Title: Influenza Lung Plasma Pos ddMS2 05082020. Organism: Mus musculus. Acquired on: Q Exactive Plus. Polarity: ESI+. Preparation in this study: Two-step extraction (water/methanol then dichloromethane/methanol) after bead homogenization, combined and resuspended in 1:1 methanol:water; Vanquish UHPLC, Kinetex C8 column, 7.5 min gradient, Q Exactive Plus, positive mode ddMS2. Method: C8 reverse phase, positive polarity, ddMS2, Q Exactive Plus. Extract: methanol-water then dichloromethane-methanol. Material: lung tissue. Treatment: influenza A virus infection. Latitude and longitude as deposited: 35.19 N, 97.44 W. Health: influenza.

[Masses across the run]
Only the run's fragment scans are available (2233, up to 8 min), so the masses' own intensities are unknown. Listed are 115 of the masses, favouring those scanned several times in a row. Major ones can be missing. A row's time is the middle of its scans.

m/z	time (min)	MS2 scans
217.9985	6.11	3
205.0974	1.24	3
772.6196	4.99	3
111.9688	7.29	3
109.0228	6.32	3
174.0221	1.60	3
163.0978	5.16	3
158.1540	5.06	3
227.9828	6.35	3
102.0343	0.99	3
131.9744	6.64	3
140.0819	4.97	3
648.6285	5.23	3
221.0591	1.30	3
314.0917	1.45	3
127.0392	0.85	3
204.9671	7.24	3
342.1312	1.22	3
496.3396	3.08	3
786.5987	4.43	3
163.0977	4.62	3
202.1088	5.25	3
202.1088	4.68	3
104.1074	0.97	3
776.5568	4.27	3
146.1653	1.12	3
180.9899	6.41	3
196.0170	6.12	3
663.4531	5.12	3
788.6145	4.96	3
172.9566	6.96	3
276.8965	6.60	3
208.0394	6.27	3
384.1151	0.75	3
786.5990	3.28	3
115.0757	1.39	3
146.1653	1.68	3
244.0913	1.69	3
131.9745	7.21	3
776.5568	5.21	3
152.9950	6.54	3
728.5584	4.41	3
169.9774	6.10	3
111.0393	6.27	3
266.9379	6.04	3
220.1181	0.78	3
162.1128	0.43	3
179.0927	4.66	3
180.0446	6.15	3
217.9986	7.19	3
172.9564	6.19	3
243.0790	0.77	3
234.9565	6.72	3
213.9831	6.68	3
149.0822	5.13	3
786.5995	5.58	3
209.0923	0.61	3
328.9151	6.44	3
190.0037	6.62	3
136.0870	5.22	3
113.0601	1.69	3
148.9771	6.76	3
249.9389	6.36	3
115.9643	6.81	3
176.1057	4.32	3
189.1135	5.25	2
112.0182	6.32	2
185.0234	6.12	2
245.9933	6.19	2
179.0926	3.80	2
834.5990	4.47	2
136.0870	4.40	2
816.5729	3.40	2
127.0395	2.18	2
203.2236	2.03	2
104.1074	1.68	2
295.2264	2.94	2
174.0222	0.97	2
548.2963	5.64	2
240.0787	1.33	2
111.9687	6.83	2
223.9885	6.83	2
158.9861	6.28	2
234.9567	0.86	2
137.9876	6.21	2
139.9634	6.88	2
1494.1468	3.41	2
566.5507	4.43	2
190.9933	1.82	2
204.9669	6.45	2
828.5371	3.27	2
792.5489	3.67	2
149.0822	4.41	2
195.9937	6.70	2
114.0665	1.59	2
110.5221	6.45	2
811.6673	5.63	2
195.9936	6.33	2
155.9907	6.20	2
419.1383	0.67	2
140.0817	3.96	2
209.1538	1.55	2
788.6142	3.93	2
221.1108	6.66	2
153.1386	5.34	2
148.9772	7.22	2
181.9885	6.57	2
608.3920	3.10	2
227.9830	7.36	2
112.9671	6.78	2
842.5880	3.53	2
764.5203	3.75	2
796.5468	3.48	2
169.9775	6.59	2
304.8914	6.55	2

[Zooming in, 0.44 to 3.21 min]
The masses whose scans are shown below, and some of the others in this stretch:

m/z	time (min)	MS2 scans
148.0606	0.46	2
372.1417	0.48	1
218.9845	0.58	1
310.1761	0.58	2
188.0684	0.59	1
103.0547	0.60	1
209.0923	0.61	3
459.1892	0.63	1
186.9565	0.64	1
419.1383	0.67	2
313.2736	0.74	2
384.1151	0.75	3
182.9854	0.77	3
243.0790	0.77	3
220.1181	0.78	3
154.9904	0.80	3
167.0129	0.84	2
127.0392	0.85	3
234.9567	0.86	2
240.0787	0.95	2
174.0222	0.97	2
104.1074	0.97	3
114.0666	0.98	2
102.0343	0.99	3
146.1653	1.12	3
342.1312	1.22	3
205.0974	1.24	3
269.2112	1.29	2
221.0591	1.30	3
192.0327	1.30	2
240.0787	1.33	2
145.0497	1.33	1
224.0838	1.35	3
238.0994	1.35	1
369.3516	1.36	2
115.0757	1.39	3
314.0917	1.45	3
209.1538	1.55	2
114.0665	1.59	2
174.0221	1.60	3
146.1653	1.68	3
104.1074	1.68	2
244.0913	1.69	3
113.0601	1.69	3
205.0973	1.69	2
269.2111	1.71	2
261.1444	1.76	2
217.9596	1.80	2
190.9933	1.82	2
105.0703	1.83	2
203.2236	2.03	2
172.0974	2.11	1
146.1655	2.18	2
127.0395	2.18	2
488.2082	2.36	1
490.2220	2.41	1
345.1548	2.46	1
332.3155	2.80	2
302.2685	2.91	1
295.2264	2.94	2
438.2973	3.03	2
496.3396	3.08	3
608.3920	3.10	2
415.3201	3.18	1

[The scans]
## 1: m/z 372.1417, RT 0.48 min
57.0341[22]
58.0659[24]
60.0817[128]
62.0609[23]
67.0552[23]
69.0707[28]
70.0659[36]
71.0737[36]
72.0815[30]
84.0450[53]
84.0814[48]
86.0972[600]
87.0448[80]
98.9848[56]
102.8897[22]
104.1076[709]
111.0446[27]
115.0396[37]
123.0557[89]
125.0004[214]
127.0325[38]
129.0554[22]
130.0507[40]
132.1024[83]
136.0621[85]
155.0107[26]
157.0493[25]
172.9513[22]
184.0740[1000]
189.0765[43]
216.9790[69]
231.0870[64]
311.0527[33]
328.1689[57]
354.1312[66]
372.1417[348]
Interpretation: Ion C13H27NO9P+, likely [M+H]+ of C13H26NO9P; structure open. Class: Glycerophospholipids.
Peak formulas, by exact mass:
60.0817 C3H10N+
84.0450 C4H6NO+
84.0814 C5H10N+
86.0972 C5H12N+
87.0448 C4H7O2+
98.9848 H4O4P+
104.1076 C5H14NO+
125.0004 C2H6O4P+
130.0507 C5H8NO3+
132.1024 C6H14NO2+
136.0621 C4H10NO4+
184.0740 C5H15NO4P+
189.0765 C8H13O5+
231.0870 C10H15O6+
372.1417 C13H27NO9P+ (precursor)

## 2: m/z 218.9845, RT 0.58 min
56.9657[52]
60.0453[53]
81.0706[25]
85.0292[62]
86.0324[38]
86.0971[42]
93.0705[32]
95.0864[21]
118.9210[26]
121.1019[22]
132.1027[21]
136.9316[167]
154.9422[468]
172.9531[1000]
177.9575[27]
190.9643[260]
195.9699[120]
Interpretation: Reads as inorganic or metal-containing ion.

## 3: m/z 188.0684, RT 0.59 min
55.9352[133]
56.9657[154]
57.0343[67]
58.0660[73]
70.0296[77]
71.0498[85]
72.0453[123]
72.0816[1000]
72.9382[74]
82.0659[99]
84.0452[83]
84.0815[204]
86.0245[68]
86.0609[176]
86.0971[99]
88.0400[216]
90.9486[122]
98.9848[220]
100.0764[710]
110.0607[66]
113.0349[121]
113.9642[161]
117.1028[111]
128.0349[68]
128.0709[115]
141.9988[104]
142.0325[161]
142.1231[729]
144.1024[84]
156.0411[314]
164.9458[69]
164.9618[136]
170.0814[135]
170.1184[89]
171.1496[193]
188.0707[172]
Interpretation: Small ions: 128.0349 C5H6NO3+, 113.0349 C4H5N2O2+, 110.0607 C6H8NO+, 100.0764 C5H10NO+, 88.0400 C3H6NO2+, 86.0609 C4H8NO+, 86.0245 C3H4NO2+, 84.0815 C5H10N+, 84.0452 C4H6NO+, 82.0659 C5H8N+, 72.0453 C3H6NO+, 71.0498 C4H7O+, 70.0296 C3H4NO+, 58.0660 C3H8N+, 57.0343 C3H5O+.

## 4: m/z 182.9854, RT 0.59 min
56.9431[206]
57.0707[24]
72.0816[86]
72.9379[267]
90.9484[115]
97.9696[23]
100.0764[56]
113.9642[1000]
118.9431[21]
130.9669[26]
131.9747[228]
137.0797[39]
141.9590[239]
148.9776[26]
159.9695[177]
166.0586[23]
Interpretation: Reads as inorganic or metal-containing ion.

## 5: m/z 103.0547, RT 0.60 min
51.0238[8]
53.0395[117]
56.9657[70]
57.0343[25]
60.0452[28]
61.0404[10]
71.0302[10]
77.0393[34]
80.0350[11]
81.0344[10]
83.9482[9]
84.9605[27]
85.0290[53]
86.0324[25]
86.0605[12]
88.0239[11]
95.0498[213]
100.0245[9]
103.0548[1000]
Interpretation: The ion is C8H7+.

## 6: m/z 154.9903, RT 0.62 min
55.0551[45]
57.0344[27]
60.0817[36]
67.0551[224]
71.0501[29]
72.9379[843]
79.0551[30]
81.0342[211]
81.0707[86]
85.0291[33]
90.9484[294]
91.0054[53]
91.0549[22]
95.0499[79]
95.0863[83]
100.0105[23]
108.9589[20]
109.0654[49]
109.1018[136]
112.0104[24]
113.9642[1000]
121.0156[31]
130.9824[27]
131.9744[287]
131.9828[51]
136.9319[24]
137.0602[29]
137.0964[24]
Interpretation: Likely iron adduct ion: FeC4H7N2O+.

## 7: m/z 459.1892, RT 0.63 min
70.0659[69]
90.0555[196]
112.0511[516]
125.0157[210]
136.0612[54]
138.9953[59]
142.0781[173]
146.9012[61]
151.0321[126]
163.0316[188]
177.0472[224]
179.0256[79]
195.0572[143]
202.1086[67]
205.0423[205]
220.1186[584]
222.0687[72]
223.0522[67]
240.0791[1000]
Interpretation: Small ions: 112.0511 C4H6N3O+, 90.0555 C3H8NO2+, 70.0659 C4H8N+.

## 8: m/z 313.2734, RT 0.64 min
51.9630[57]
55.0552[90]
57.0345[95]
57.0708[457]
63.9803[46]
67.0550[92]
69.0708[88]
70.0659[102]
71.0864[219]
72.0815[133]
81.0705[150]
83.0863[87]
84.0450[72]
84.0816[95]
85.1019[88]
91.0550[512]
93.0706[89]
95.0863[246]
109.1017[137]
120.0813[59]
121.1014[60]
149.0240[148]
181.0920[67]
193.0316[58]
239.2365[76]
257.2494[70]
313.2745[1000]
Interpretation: Small ions: 109.1017 C8H13+, 95.0863 C7H11+, 93.0706 C7H9+, 91.0550 C7H7+, 85.1019 C6H13+, 84.0816 C5H10N+, 84.0450 C4H6NO+, 83.0863 C6H11+, 81.0705 C6H9+, 72.0815 C4H10N+, 71.0864 C5H11+, 70.0659 C4H8N+, 69.0708 C5H9+, 67.0550 C5H7+, 57.0708 C4H9+, 57.0345 C3H5O+, 55.0552 C4H7+.

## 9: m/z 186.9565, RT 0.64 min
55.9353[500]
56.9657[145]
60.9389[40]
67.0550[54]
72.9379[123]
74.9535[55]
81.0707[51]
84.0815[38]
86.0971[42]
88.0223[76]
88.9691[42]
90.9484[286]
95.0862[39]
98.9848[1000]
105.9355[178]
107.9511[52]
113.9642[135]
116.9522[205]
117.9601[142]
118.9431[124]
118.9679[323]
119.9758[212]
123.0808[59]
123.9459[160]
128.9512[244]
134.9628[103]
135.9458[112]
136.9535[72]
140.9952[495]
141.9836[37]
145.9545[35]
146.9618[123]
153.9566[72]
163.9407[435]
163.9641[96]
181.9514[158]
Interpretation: Reads as inorganic or metal-containing ion.

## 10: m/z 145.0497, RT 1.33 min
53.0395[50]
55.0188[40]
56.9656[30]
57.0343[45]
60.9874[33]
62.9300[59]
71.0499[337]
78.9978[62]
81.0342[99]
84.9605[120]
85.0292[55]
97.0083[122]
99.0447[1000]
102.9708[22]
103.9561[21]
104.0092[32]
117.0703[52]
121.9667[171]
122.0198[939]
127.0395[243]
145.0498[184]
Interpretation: The ion is C6H9O4+.
Peak formulas, by exact mass:
53.0395 C4H5+ loss of C2H4O4
57.0343 C3H5O+ loss of C3H4O3
71.0499 C4H7O+ loss of C2H2O3
81.0342 C5H5O+ loss of CH2O2 + H2O
85.0292 C4H5O2+ loss of C2H4O2
99.0447 C5H7O2+ loss of CH2O2
127.0395 C6H7O3+ loss of H2O
145.0498 C6H9O4+ (precursor)

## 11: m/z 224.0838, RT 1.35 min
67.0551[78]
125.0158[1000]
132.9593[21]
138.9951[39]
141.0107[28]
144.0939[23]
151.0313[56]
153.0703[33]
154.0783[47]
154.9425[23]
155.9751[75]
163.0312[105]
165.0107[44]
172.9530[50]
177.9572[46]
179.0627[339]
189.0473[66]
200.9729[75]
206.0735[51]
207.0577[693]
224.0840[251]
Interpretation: The ion is C12H15ClNO+. Class: Benzene and substituted derivatives.
Peak formulas, by exact mass:
67.0551 C5H7+
125.0158 C7H6Cl+ loss of C5H9NO
151.0313 C9H8Cl+ loss of C3H7NO
163.0312 C10H8Cl+ loss of C2H7NO
165.0107 C9H6ClO+ loss of C3H9N
179.0627 C11H12Cl+ loss of CH3NO
189.0473 C12H10Cl+ loss of H2O + NH3
206.0735 C12H13ClN+ loss of H2O
207.0577 C12H12ClO+ loss of NH3
224.0840 C12H15ClNO+ (precursor)

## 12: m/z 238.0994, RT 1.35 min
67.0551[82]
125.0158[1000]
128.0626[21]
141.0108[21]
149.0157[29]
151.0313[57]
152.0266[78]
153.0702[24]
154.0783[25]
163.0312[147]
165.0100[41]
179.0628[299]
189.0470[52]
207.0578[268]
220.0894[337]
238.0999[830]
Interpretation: [M+H]+ of Ketamine (C13H16ClNO); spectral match. c1(Cl)ccccc1C1(NC)CCCCC1=O. Belongs to Benzene and substituted derivatives.
Peak formulas, by exact mass:
67.0551 C5H7+
125.0158 C7H6Cl+ chlorobenzyl
141.0108 C7H6ClO+ loss of C6H11N
149.0157 C9H6Cl+ loss of C4H11NO
151.0313 C9H8Cl+ loss of C4H9NO
152.0266 C8H7ClN+ loss of C5H10O
163.0312 C10H8Cl+ loss of C3H9NO
179.0628 C11H12Cl+ loss of C2H5NO
189.0470 C12H10Cl+
207.0578 C12H12ClO+ loss of CH5N
220.0894 C13H15ClN+ loss of H2O
238.0999 C13H17ClNO+ (precursor)

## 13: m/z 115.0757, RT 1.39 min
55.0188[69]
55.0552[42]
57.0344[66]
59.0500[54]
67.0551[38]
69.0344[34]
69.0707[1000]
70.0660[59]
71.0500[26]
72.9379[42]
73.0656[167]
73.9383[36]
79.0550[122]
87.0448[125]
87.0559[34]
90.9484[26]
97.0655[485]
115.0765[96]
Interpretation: Ion C6H11O2+, likely [M+H]+ of C6H10O2; structure open. Class: Lactones.
Peak formulas, by exact mass:
55.0188 C3H3O+ loss of C3H8O
55.0552 C4H7+ loss of C2H4O2
57.0344 C3H5O+ loss of C3H6O
59.0500 C3H7O+ loss of C3H4O
69.0707 C5H9+ loss of CH2O2
73.0656 C4H9O+ loss of C2H2O
79.0550 C6H7+ loss of 2 H2O
87.0448 C4H7O2+ loss of C2H4
97.0655 C6H9O+ loss of H2O
115.0765 C6H11O2+ (precursor)

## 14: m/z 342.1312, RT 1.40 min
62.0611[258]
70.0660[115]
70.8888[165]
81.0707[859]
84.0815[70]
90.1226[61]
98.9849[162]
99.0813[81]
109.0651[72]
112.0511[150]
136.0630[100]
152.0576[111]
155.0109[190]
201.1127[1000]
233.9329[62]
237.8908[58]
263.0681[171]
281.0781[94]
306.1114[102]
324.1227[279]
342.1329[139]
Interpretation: Tentative composition C12H25NO8P+.
Ranked candidates for C12H24NO8P [M+H]+:
NCCOP(=O)(O)OCC(CO)OC(=O)CCCCCC=O (in silico), p=0.11
not listed, p=0.89
Peak formulas, by exact mass:
62.0611 C2H8NO+
70.0660 C4H8N+
81.0707 C6H9+
84.0815 C5H10N+
98.9849 H4O4P+
99.0813 C6H11O+
109.0651 C7H9O+
155.0109 C3H8O5P+
201.1127 C10H17O4+
306.1114 C12H21NO6P+ loss of 2 H2O
324.1227 C12H23NO7P+ loss of H2O
342.1329 C12H25NO8P+ (precursor)

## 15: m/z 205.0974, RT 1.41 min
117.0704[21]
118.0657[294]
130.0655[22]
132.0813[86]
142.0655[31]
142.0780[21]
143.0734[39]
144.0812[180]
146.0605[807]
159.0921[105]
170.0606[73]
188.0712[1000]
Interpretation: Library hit: Tryptophan; C11H12N2O2; [M+H]+; NC(Cc1c[nH]c2ccccc12)C(=O)O. Ambiguous: O=C(O)CNCc1c[nH]c2ccccc12 fits too. Class: Organoheterocyclic compounds > Indoles and derivatives.
Peak formulas, by exact mass:
117.0704 C9H9+ loss of C2H4N2O2
118.0657 C8H8N+ loss of C3H5NO2
130.0655 C9H8N+ loss of C2H5NO2
132.0813 C9H10N+ loss of C2H3NO2
142.0655 C10H8N+ loss of CH5NO2
144.0812 C10H10N+ loss of CH3NO2
146.0605 C9H8NO+ loss of C2H5NO
159.0921 C10H11N2+ loss of CH2O2
170.0606 C11H8NO+ loss of H2O + NH3
188.0712 C11H10NO2+ loss of NH3

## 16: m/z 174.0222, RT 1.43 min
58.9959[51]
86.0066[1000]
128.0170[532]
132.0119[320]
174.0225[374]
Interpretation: The ion is C6H8NO3S+.
Peak formulas, by exact mass:
58.9959 C2H3S+
86.0066 C3H4NS+ loss of C3H4O3
128.0170 C5H6NOS+ loss of CH2O2
132.0119 C4H6NO2S+ loss of C2H2O
174.0225 C6H8NO3S+ (precursor)

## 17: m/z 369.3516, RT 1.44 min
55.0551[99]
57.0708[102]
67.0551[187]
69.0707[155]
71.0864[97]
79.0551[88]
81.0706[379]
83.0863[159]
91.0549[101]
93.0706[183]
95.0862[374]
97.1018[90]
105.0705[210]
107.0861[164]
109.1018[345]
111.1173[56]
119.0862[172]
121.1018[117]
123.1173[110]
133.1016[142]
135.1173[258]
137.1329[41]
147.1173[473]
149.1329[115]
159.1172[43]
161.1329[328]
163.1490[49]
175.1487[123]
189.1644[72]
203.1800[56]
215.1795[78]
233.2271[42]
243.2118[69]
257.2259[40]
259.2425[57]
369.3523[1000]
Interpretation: The ion is C27H45+. Class: Steroids and steroid derivatives.
Peak formulas, by exact mass:
55.0551 C4H7+
57.0708 C4H9+
67.0551 C5H7+
69.0707 C5H9+
71.0864 C5H11+
79.0551 C6H7+
81.0706 C6H9+
83.0863 C6H11+
91.0549 C7H7+
93.0706 C7H9+
95.0862 C7H11+
97.1018 C7H13+
105.0705 C8H9+
107.0861 C8H11+
109.1018 C8H13+
111.1173 C8H15+
119.0862 C9H11+
121.1018 C9H13+
123.1173 C9H15+
133.1016 C10H13+
135.1173 C10H15+
137.1329 C10H17+
147.1173 C11H15+
149.1329 C11H17+
159.1172 C12H15+
161.1329 C12H17+
163.1490 C12H19+
175.1487 C13H19+
189.1644 C14H21+
203.1800 C15H23+
233.2271 C17H29+
243.2118 C18H27+
259.2425 C19H31+
369.3523 C27H45+ (precursor)

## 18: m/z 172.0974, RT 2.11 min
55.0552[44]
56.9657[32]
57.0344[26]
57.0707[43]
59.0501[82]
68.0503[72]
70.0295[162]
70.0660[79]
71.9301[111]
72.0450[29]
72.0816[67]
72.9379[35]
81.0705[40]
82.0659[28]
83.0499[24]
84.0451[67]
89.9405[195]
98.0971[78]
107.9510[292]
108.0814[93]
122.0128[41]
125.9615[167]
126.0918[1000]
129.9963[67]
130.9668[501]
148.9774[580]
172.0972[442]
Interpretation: The ion is C8H14NO3+.

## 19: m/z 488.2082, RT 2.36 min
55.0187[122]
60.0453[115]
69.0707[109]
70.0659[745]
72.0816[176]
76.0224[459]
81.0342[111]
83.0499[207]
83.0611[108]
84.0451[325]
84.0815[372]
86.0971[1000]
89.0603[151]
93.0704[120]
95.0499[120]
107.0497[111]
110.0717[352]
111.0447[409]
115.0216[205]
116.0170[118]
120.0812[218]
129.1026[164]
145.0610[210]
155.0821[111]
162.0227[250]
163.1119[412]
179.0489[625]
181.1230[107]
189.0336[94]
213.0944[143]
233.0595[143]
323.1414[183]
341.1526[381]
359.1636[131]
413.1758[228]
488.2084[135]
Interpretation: Small ions: 145.0610 C5H9N2O3+, 120.0812 C8H10N+, 111.0447 C6H7O2+, 110.0717 C5H8N3+, 107.0497 C7H7O+, 95.0499 C6H7O+, 93.0704 C7H9+, 89.0603 C4H9O2+, 86.0971 C5H12N+, 84.0815 C5H10N+, 84.0451 C4H6NO+, 83.0611 C4H7N2+, 83.0499 C5H7O+, 81.0342 C5H5O+, 72.0816 C4H10N+, 70.0659 C4H8N+, 69.0707 C5H9+, 60.0453 C2H6NO+, 55.0187 C3H3O+.

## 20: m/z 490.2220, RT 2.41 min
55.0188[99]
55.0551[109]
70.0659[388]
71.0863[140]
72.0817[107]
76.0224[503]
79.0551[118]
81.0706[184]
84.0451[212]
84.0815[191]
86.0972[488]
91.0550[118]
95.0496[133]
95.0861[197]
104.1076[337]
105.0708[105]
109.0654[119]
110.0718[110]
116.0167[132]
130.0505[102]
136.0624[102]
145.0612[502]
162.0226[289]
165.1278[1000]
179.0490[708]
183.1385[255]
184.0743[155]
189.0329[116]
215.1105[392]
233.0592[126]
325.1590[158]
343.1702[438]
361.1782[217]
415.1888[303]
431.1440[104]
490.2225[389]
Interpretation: Ion C21H36N3O8S+, likely [M+H]+ of C21H35N3O8S; structure open. Class: Carboxylic acids and derivatives.
Peak formulas, by exact mass:
55.0188 C3H3O+
55.0551 C4H7+
70.0659 C4H8N+
71.0863 C5H11+
72.0817 C4H10N+
76.0224 C2H6NS+
79.0551 C6H7+
81.0706 C6H9+
84.0451 C4H6NO+
84.0815 C5H10N+
86.0972 C5H12N+
91.0550 C7H7+
95.0496 C6H7O+
95.0861 C7H11+
104.1076 C5H14NO+
105.0708 C8H9+
109.0654 C7H9O+
110.0718 C5H8N3+
116.0167 C4H6NOS+
130.0505 C5H8NO3+
145.0612 C5H9N2O3+
162.0226 C5H8NO3S+
165.1278 C11H17O+
179.0490 C5H11N2O3S+
183.1385 C11H19O2+
215.1105 C11H19O2S+
325.1590 C16H25N2O3S+
343.1702 C16H27N2O4S+
361.1782 C19H25N2O5+
490.2225 C21H36N3O8S+ (precursor)

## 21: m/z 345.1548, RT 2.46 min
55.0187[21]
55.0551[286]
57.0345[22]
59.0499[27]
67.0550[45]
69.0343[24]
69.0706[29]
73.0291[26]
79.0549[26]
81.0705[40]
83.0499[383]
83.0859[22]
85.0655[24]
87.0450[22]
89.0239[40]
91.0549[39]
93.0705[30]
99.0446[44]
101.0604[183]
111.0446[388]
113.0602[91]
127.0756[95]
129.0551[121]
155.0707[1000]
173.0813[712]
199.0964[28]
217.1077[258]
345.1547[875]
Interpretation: Tentative composition C16H25O8+.
Peak formulas, by exact mass:
55.0551 C4H7+
67.0550 C5H7+
81.0705 C6H9+
83.0499 C5H7O+
99.0446 C5H7O2+
101.0604 C5H9O2+
111.0446 C6H7O2+
113.0602 C6H9O2+
127.0756 C7H11O2+
129.0551 C6H9O3+
155.0707 C8H11O3+
173.0813 C8H13O4+
217.1077 C10H17O5+
345.1547 C16H25O8+ (precursor)

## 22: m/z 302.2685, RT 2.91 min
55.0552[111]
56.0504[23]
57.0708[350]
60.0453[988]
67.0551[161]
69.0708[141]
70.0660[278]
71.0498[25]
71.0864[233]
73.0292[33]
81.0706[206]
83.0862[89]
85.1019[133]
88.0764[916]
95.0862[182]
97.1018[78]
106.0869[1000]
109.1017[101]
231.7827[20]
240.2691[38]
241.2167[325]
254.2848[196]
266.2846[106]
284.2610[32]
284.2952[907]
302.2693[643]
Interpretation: Ion C17H36NO3+, likely [M+H]+ of C17H35NO3; structure open. Class: Fatty Acyls. This scan alone may not settle the call.
Ranked candidates for C17H35NO3 [M+H]+:
N,N-bis(2-hydroxyethyl)tridecanamide, CCCCCCCCCCCCC(=O)N(CCO)CCO, p=0.27
not listed, p=0.73
Peak formulas, by exact mass:
55.0552 C4H7+
57.0708 C4H9+
60.0453 C2H6NO+
67.0551 C5H7+
69.0708 C5H9+
70.0660 C4H8N+
71.0864 C5H11+
81.0706 C6H9+
83.0862 C6H11+
85.1019 C6H13+
88.0764 C4H10NO+
95.0862 C7H11+
97.1018 C7H13+
106.0869 C4H12NO2+
109.1017 C8H13+
241.2167 C15H29O2+ loss of C2H7NO
302.2693 C17H36NO3+ (precursor)

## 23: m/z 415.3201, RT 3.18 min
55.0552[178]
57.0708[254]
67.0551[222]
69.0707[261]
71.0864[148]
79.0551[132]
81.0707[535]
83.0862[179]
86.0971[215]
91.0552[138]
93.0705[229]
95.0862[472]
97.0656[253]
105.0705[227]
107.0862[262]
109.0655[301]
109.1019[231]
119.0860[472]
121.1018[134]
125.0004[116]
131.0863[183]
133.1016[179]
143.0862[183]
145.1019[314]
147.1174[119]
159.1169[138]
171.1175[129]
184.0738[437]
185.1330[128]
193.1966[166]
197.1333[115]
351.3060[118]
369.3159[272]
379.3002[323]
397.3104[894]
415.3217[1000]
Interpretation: Losses from the precursor: 2 H2O to 379.3002, CH2O2 to 369.3159, CH2O2 + H2O to 351.3060. Small ions: 171.1175 C13H15+, 147.1174 C11H15+, 145.1019 C11H13+, 143.0862 C11H11+, 133.1016 C10H13+, 131.0863 C10H11+, 121.1018 C9H13+, 119.0860 C9H11+, 109.1019 C8H13+, 109.0655 C7H9O+, 107.0862 C8H11+, 105.0705 C8H9+, 97.0656 C6H9O+, 95.0862 C7H11+, 93.0705 C7H9+, 91.0552 C7H7+, 86.0971 C5H12N+, 83.0862 C6H11+, 81.0707 C6H9+, 79.0551 C6H7+, 71.0864 C5H11+, 69.0707 C5H9+, 67.0551 C5H7+, 57.0708 C4H9+, 55.0552 C4H7+.

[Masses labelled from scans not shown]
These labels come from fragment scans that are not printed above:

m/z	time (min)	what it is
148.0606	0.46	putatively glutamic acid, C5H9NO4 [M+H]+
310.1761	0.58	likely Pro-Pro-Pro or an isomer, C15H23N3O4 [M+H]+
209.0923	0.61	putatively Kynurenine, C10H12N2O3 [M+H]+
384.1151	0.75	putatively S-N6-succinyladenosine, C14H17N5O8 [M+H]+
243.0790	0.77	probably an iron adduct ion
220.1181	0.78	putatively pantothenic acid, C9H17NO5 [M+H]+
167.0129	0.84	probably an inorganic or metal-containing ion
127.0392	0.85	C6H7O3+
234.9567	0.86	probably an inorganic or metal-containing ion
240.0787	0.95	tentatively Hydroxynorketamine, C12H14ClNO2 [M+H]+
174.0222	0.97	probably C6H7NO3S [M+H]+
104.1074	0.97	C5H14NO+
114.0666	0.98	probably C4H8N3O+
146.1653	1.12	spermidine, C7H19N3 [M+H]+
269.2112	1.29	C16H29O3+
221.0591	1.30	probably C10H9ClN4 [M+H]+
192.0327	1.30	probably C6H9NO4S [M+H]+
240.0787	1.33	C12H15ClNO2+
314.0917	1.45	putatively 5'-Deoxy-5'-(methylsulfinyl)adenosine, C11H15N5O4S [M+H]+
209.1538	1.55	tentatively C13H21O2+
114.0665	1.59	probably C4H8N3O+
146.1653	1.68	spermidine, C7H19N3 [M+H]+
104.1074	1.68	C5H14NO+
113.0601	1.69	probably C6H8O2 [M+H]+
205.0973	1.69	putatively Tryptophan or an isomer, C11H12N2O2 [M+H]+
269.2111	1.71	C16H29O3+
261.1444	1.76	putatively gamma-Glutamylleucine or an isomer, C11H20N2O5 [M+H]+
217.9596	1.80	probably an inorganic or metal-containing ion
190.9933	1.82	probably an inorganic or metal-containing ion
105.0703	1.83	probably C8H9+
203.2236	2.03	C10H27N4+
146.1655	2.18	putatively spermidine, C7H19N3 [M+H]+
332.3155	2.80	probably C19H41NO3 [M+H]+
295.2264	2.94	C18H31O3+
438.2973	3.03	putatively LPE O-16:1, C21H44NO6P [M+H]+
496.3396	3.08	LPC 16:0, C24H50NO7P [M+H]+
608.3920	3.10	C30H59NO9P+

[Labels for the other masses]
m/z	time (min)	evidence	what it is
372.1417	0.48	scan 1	probably C13H26NO9P [M+H]+
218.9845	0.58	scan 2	probably an inorganic or metal-containing ion
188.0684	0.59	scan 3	unknown
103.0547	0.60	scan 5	probably C8H7+
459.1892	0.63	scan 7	unknown
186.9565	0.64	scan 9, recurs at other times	probably an inorganic or metal-containing ion (perhaps background, or a peak's tail)
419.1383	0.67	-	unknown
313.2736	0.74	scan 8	unknown
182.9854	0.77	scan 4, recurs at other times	probably an inorganic or metal-containing ion (perhaps background, or a peak's tail)
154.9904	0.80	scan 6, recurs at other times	probably an iron adduct ion (perhaps background, or a peak's tail)
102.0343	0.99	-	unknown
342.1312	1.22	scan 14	tentatively C12H25NO8P+
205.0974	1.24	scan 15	putatively Tryptophan or an isomer, C11H12N2O2 [M+H]+
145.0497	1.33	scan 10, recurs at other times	C6H9O4+ (perhaps background, or a peak's tail)
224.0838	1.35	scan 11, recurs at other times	C12H15ClNO+ (perhaps background, or a peak's tail)
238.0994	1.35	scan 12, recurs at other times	putatively Ketamine, C13H16ClNO [M+H]+ (perhaps background, or a peak's tail)
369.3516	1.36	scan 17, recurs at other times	C27H45+ (perhaps background, or a peak's tail)
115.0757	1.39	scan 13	probably C6H10O2 [M+H]+
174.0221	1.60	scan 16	C6H8NO3S+
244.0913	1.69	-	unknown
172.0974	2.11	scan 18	probably C8H14NO3+
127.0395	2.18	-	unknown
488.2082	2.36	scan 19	unknown
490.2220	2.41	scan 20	probably C21H35N3O8S [M+H]+
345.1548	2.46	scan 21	tentatively C16H25O8+
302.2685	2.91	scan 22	probably C17H35NO3 [M+H]+
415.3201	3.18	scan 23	unknown